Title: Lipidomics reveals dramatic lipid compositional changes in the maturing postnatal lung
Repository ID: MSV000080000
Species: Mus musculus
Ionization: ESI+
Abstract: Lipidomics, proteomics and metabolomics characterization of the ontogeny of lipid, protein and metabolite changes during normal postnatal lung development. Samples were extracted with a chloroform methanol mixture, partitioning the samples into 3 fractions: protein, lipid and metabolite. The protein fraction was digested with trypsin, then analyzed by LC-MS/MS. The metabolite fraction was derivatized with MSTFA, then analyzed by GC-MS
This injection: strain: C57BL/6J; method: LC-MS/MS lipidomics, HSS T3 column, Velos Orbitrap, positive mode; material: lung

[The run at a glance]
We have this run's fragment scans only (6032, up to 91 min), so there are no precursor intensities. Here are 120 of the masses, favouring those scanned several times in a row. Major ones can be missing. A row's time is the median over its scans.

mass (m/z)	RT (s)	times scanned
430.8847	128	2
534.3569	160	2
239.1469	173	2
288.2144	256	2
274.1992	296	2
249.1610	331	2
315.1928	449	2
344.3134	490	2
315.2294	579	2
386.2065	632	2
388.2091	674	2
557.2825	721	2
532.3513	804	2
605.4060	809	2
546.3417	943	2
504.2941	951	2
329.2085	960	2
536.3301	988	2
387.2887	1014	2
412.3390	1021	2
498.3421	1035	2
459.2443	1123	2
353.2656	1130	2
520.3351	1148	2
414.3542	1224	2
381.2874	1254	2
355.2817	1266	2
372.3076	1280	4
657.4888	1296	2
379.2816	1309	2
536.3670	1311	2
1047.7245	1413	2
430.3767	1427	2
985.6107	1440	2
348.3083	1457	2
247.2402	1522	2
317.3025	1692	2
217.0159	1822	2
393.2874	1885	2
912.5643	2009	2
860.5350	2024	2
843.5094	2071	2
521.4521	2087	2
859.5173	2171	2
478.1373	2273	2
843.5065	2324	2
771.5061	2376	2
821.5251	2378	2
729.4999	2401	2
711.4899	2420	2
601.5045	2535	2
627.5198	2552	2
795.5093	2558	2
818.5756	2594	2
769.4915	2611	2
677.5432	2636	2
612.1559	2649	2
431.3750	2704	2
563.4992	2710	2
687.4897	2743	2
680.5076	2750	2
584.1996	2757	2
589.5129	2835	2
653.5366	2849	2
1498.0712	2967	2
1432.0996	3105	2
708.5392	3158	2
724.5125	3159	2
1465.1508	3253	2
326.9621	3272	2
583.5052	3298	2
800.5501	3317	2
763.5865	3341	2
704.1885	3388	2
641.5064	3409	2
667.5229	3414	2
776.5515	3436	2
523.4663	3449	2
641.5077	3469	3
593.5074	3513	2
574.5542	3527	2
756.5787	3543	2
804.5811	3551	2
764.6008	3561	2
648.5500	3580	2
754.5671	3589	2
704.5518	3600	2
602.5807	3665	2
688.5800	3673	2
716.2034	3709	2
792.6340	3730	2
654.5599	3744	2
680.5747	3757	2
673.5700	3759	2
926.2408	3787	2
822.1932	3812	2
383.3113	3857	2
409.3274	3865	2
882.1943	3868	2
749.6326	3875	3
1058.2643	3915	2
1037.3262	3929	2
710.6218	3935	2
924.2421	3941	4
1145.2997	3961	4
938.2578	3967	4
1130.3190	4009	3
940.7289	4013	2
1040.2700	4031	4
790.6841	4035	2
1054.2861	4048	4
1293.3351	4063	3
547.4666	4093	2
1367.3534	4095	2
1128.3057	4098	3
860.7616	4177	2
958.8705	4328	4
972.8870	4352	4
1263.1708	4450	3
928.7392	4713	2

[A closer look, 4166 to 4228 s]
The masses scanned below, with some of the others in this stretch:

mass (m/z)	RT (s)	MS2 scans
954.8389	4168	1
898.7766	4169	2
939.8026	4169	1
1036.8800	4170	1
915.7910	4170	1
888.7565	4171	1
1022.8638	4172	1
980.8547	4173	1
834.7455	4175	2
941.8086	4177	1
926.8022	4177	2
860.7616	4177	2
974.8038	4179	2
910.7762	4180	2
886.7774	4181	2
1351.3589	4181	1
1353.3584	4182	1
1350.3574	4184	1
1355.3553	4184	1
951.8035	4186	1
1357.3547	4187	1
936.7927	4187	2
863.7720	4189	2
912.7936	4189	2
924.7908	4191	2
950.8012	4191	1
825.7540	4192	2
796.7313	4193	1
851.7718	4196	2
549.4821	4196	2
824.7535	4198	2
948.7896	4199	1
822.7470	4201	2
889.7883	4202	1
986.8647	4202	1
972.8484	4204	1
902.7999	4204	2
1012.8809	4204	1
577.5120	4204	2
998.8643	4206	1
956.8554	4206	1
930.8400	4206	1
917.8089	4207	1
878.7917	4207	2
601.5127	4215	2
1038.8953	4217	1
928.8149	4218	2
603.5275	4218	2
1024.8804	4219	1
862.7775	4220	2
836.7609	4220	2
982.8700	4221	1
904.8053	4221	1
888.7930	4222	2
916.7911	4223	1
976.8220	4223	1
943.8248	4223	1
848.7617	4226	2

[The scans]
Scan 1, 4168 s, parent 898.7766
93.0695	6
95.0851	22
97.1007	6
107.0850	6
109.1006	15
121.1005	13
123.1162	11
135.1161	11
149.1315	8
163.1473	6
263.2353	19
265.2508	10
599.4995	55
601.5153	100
Level 3: TG 54:5 | C57H100O6 | [M+NH4]+.
Annotated peaks:
93.0695: C7H9+
95.0851: C7H11+
97.1007: C7H13+
107.0850: C8H11+
109.1006: C8H13+
121.1005: C9H13+
123.1162: C9H15+
135.1161: C10H15+
149.1315: C11H17+
163.1473: C12H19+
263.2353: C18H31O+
265.2508: C18H33O+
599.4995: C39H67O4+
601.5153: C39H69O4+

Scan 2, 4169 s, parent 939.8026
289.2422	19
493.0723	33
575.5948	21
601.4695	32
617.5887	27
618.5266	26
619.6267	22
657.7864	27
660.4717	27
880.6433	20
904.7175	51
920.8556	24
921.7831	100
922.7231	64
Tentative composition C59H107N2O6+. This ion alone may not settle the call.

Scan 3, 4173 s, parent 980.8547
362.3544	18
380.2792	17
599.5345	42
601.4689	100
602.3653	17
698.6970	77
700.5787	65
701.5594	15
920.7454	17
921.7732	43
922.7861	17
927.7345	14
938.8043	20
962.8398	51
Tentative composition C63H114NO6+.

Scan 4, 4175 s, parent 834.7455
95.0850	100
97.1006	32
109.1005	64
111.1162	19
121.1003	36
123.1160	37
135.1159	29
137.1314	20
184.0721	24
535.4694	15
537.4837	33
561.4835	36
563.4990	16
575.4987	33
triacylglycerol; TG 49:2; C52H96O6; [M+NH4]+.
Annotated peaks:
95.0850: C7H11+
97.1006: C7H13+
109.1005: C8H13+
111.1162: C8H15+
121.1003: C9H13+
123.1160: C9H15+
135.1159: C10H15+
137.1314: C10H17+
535.4694: C34H63O4+
537.4837: C34H65O4+
561.4835: C36H65O4+
563.4990: C36H67O4+
575.4987: C37H67O4+

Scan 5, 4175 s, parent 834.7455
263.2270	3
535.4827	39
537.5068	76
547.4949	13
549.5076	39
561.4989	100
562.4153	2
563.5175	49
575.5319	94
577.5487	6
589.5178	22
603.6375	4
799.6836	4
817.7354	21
The ion is C52H100NO6+. A better scan would help confirm this.

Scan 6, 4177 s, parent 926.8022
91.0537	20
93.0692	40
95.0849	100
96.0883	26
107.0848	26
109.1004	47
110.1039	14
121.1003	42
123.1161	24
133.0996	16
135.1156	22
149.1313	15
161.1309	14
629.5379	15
Tentative composition C59H106NO6+.

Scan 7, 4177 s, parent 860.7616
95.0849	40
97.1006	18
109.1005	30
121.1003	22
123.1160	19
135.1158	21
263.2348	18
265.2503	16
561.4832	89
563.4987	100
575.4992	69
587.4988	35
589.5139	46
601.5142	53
triacylglycerol; TG 51:3; C54H98O6; [M+NH4]+. Only the total of carbons and double bonds is known.
Annotated peaks:
95.0849: C7H11+
97.1006: C7H13+
109.1005: C8H13+
121.1003: C9H13+
123.1160: C9H15+
135.1158: C10H15+
263.2348: C18H31O+
265.2503: C18H33O+
561.4832: C36H65O4+
563.4987: C36H67O4+
575.4992: C37H67O4+
587.4988: C38H67O4+
589.5139: C38H69O4+
601.5142: C39H69O4+

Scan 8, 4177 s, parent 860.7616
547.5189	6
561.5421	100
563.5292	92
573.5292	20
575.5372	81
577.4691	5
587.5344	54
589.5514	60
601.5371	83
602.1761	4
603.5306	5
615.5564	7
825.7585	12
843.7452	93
Tentative composition C54H102NO6+. Estimated probability 0.70.
Annotated peaks:
575.5372: C38H71O3+
587.5344: C39H71O3+
589.5514: C39H73O3+
601.5371: C36H73O6+
603.5306: C39H71O4+

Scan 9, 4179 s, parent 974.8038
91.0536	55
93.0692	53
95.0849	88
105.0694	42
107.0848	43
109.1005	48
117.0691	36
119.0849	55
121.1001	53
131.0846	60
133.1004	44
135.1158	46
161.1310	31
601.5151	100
The ion is C63H108NO6+. Estimated probability 1.00. Likely class: Glycerolipids.
Annotated peaks:
91.0536: C7H7+
93.0692: C7H9+
95.0849: C7H11+
105.0694: C8H9+
107.0848: C8H11+
109.1005: C8H13+
117.0691: C9H9+
119.0849: C9H11+
121.1001: C9H13+
131.0846: C10H11+
133.1004: C10H13+
135.1158: C10H15+
161.1310: C12H17+
601.5151: C39H69O4+

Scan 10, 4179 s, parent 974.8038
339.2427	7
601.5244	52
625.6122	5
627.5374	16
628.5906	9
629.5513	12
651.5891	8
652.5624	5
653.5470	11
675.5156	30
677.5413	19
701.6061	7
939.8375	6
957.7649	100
The ion is C63H108NO6+. A better scan would help confirm this.

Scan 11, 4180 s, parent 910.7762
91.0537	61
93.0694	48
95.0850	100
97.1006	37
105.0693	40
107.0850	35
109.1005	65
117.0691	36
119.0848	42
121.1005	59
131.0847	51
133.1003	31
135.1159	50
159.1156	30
Level 3: TG 55:6 | C58H100O6 | [M+NH4]+.
Annotated peaks:
91.0537: C7H7+
93.0694: C7H9+
95.0850: C7H11+
97.1006: C7H13+
105.0693: C8H9+
107.0850: C8H11+
109.1005: C8H13+
117.0691: C9H9+
119.0848: C9H11+
121.1005: C9H13+
131.0847: C10H11+
133.1003: C10H13+
135.1159: C10H15+
159.1156: C12H15+

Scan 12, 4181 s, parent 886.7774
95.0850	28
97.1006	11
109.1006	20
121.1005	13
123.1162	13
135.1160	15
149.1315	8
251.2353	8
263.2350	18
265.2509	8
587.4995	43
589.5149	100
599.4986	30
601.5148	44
Lipid: TG 53:4 (C56H100O6, [M+NH4]+).
Annotated peaks:
95.0850: C7H11+
97.1006: C7H13+
109.1006: C8H13+
121.1005: C9H13+
123.1162: C9H15+
135.1160: C10H15+
149.1315: C11H17+
251.2353: C17H31O+
263.2350: C18H31O+
265.2509: C18H33O+
587.4995: C38H67O4+
589.5149: C38H69O4+
599.4986: C39H67O4+
601.5148: C39H69O4+

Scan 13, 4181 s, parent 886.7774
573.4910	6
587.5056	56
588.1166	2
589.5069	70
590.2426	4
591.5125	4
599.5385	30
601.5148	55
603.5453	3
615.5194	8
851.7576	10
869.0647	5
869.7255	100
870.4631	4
The ion is C56H104NO6+.

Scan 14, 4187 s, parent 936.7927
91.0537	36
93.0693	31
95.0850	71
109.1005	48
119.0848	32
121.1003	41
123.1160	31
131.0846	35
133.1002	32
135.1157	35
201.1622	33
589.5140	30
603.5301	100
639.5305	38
triacylglycerol; TG 57:7; C60H102O6; [M+NH4]+.
Annotated peaks:
91.0537: C7H7+
93.0693: C7H9+
95.0850: C7H11+
109.1005: C8H13+
119.0848: C9H11+
121.1003: C9H13+
123.1160: C9H15+
131.0846: C10H11+
133.1002: C10H13+
135.1157: C10H15+
201.1622: C15H21+
589.5140: C38H69O4+
603.5301: C39H71O4+
639.5305: C42H71O4+

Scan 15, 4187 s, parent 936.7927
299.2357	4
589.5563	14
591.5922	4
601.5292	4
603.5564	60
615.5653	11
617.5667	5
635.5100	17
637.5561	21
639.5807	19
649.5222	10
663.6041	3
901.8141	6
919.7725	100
Tentative composition C60H106NO6+.

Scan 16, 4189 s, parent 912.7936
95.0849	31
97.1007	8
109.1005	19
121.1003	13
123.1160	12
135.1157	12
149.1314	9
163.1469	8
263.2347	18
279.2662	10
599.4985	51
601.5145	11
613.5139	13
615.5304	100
Level 3: TG 55:5 | C58H102O6 | [M+NH4]+. Only the total of carbons and double bonds is known.
Annotated peaks:
95.0849: C7H11+
97.1007: C7H13+
109.1005: C8H13+
121.1003: C9H13+
123.1160: C9H15+
135.1157: C10H15+
149.1314: C11H17+
163.1469: C12H19+
263.2347: C18H31O+
279.2662: C19H35O+
599.4985: C39H67O4+
601.5145: C39H69O4+
613.5139: C40H69O4+
615.5304: C40H71O4+

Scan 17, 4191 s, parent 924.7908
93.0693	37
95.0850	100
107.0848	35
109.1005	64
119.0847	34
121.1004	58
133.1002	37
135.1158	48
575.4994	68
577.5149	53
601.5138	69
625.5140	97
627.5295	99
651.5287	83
Lipid: TG 56:6 (C59H102O6, [M+NH4]+).
Annotated peaks:
93.0693: C7H9+
95.0850: C7H11+
107.0848: C8H11+
109.1005: C8H13+
119.0847: C9H11+
121.1004: C9H13+
133.1002: C10H13+
135.1158: C10H15+
575.4994: C37H67O4+
577.5149: C37H69O4+
601.5138: C39H69O4+
625.5140: C41H69O4+
627.5295: C41H71O4+
651.5287: C43H71O4+

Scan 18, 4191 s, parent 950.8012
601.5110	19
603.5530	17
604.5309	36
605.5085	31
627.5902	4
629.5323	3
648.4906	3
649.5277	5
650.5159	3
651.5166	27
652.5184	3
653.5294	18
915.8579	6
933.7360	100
Tentative composition C61H106NO6+. What was isolated is the M+2 isotope of that ion.

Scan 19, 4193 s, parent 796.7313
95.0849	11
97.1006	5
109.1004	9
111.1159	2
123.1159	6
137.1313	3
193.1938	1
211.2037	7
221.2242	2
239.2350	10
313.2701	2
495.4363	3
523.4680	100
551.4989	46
[M+NH4]+ of TG 46:0, C49H94O6 (rule-based lipid annotation). Sum composition; the individual chains are not resolved.
Annotated peaks:
95.0849: C7H11+
97.1006: C7H13+
109.1004: C8H13+
123.1159: C9H15+
211.2037: C14H27O+
239.2350: C16H31O+
523.4680: C33H63O4+
551.4989: C35H67O4+

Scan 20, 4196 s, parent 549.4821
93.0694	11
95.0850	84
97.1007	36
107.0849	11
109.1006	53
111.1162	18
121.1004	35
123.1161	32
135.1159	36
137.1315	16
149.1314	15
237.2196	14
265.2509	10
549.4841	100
The ion is C35H65O4+. Estimated probability 0.99. Likely class: Glycerolipids.
Annotated peaks:
93.0694: C7H9+
95.0850: C7H11+
97.1007: C7H13+
107.0849: C8H11+
109.1006: C8H13+
111.1162: C8H15+
121.1004: C9H13+
123.1161: C9H15+
135.1159: C10H15+
137.1315: C10H17+
149.1314: C11H17+
237.2196: C16H29O+
265.2509: C18H33O+
549.4841: precursor

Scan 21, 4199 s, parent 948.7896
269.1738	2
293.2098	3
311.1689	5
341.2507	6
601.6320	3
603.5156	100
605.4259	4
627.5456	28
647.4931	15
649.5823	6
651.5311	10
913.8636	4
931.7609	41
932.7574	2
Tentative composition C61H106NO6+. A better scan would help confirm this.

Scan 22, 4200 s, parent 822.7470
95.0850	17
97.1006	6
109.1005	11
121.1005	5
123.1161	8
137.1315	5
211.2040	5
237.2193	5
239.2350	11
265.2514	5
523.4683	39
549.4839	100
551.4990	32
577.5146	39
Lipid: TG 48:1 (C51H96O6, [M+NH4]+).
Annotated peaks:
95.0850: C7H11+
97.1006: C7H13+
109.1005: C8H13+
121.1005: C9H13+
123.1161: C9H15+
137.1315: C10H17+
211.2040: C14H27O+
237.2193: C16H29O+
239.2350: C16H31O+
265.2514: C18H33O+
523.4683: C33H63O4+
549.4839: C35H65O4+
551.4990: C35H67O4+
577.5146: C37H69O4+

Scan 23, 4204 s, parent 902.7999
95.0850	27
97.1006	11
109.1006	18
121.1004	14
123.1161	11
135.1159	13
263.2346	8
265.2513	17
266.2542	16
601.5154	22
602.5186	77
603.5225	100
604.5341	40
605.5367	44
Low-mass fragments fit 135.1159 C10H15+, 123.1161 C9H15+, 121.1004 C9H13+, 109.1006 C8H13+, 97.1006 C7H13+, 95.0850 C7H11+.

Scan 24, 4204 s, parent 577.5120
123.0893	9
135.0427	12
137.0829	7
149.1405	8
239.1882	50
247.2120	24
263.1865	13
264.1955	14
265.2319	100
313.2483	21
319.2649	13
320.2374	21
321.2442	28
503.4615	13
The ion is C37H69O4+. A better scan would help confirm this.

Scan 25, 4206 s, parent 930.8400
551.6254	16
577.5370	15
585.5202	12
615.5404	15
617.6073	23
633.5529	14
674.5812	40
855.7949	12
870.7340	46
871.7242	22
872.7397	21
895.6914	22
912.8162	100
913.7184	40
Tentative composition C59H112NO6+.

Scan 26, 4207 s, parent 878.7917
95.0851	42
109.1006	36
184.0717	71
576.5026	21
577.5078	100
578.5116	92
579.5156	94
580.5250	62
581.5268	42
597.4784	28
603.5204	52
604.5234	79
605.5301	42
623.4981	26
Low-mass fragments fit 109.1006 C8H13+, 95.0851 C7H11+.

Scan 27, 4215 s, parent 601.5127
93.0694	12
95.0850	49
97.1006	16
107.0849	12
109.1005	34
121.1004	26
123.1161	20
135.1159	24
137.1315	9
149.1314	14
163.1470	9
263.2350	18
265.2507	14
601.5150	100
Likely formula C39H70O5 ([M+H-H2O]+, ion C39H69O4+). Estimated probability 0.85.
Annotated peaks:
93.0694: C7H9+
95.0850: C7H11+
97.1006: C7H13+
107.0849: C8H11+
109.1005: C8H13+
121.1004: C9H13+
123.1161: C9H15+
135.1159: C10H15+
137.1315: C10H17+
149.1314: C11H17+
163.1470: C12H19+
263.2350: C18H31O+
265.2507: C18H33O+
601.5150: precursor

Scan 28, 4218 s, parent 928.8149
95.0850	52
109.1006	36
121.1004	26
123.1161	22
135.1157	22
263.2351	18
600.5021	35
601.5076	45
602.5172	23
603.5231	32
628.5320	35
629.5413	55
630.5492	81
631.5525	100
Tentative composition C59H108NO6+. What was isolated is the M+2 isotope of that ion.

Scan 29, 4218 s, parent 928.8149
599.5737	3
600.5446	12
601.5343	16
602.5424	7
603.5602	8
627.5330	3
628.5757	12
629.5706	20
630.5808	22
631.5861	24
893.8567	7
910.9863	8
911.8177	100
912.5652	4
Tentative composition C59H108NO6+. What was isolated is the M+2 isotope of that ion.

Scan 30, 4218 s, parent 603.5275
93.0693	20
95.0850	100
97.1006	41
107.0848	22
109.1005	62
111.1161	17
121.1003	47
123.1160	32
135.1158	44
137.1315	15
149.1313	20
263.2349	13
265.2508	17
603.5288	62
The ion is C39H71O4+. Estimated probability 1.00. Likely class: Glycerolipids.
Annotated peaks:
93.0693: C7H9+
95.0850: C7H11+
97.1006: C7H13+
107.0848: C8H11+
109.1005: C8H13+
111.1161: C8H15+
121.1003: C9H13+
123.1160: C9H15+
135.1158: C10H15+
137.1315: C10H17+
149.1313: C11H17+
263.2349: C18H31O+
265.2508: C18H33O+
603.5288: precursor

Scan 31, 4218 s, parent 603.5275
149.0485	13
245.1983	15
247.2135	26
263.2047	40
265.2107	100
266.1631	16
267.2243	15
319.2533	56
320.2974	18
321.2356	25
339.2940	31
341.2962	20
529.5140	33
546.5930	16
The ion is C39H71O4+. A better scan would help confirm this.

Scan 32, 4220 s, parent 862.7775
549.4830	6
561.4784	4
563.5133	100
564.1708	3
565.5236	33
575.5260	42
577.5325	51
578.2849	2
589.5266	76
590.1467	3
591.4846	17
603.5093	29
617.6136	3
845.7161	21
The ion is C54H104NO6+. A better scan would help confirm this.

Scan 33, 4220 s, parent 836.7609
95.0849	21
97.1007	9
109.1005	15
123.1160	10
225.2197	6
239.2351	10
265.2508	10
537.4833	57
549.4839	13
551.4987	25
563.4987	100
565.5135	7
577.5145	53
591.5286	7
Level 3: TG 49:1 | C52H98O6 | [M+NH4]+.
Annotated peaks:
95.0849: C7H11+
97.1007: C7H13+
109.1005: C8H13+
123.1160: C9H15+
225.2197: C15H29O+
239.2351: C16H31O+
265.2508: C18H33O+
537.4833: C34H65O4+
549.4839: C35H65O4+
551.4987: C35H67O4+
563.4987: C36H67O4+
565.5135: C36H69O4+
577.5145: C37H69O4+
591.5286: C38H71O4+

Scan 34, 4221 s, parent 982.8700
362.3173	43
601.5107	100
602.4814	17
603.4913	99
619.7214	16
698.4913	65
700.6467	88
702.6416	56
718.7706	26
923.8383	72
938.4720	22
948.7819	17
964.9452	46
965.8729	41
The ion is C63H116NO6+.

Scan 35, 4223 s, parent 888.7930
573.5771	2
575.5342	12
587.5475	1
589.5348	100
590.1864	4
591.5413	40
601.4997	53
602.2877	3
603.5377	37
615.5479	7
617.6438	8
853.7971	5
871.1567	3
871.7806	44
The ion is C56H106NO6+. Estimated probability 1.00. Likely class: Glycerolipids.
Annotated peaks:
575.5342: C38H71O3+
589.5348: C35H73O6+

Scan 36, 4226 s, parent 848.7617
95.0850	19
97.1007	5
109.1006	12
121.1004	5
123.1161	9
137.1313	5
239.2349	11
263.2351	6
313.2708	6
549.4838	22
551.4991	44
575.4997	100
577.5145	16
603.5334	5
Level 3: TG 50:2 | C53H98O6 | [M+NH4]+.
Annotated peaks:
95.0850: C7H11+
97.1007: C7H13+
109.1006: C8H13+
121.1004: C9H13+
123.1161: C9H15+
137.1313: C10H17+
239.2349: C16H31O+
263.2351: C18H31O+
313.2708: C19H37O3+
549.4838: C35H65O4+
551.4991: C35H67O4+
575.4997: C37H67O4+
577.5145: C37H69O4+

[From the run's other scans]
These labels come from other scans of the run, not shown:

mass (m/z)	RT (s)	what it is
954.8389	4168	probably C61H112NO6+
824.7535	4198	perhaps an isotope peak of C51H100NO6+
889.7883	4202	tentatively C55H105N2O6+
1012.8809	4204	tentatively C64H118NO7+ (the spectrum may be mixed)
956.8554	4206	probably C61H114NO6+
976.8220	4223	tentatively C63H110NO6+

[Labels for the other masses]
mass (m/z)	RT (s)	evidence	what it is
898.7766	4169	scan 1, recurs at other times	TG 54:5, C57H100O6 [M+NH4]+ (perhaps background, or a peak's tail)
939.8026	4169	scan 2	tentatively C59H107N2O6+
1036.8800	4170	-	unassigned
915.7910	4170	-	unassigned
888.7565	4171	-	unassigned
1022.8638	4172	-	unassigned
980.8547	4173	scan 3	tentatively C63H114NO6+
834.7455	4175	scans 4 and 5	TG 49:2, C52H96O6 [M+NH4]+
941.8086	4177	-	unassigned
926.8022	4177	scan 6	perhaps an isotope peak of C59H106NO6+
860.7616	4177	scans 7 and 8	TG 51:3, C54H98O6 [M+NH4]+
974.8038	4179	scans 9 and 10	C63H108NO6+
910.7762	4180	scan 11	TG 55:6, C58H100O6 [M+NH4]+
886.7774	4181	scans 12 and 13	TG 53:4, C56H100O6 [M+NH4]+
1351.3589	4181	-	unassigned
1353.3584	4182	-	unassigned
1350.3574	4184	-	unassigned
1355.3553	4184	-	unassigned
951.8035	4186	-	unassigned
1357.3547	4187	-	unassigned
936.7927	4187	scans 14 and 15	TG 57:7, C60H102O6 [M+NH4]+
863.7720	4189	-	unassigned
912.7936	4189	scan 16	TG 55:5, C58H102O6 [M+NH4]+
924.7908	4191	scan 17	TG 56:6, C59H102O6 [M+NH4]+
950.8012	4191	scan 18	perhaps an isotope peak of C61H106NO6+
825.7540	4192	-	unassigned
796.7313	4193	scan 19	TG 46:0, C49H94O6 [M+NH4]+
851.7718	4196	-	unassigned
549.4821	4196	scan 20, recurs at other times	C35H65O4+ (perhaps background, or a peak's tail)
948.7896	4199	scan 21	tentatively C61H106NO6+
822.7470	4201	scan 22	TG 48:1, C51H96O6 [M+NH4]+
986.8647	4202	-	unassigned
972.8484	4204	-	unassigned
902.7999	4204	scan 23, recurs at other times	unassigned (perhaps background, or a peak's tail)
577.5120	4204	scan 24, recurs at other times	probably C37H69O4+ (perhaps background, or a peak's tail)
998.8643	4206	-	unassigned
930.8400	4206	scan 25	tentatively C59H112NO6+
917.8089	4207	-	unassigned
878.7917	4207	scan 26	unassigned
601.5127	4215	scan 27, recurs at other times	probably C39H70O5 [M+H-H2O]+ (perhaps background, or a peak's tail)
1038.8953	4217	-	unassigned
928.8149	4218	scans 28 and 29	perhaps an isotope peak of C59H108NO6+
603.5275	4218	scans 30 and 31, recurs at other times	C39H71O4+ (perhaps background, or a peak's tail)
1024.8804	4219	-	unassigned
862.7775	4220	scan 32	probably C54H104NO6+
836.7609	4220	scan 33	TG 49:1, C52H98O6 [M+NH4]+
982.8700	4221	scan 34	probably C63H116NO6+
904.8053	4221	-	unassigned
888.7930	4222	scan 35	C56H106NO6+
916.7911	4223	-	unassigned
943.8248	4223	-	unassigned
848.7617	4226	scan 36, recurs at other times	TG 50:2, C53H98O6 [M+NH4]+ (perhaps background, or a peak's tail)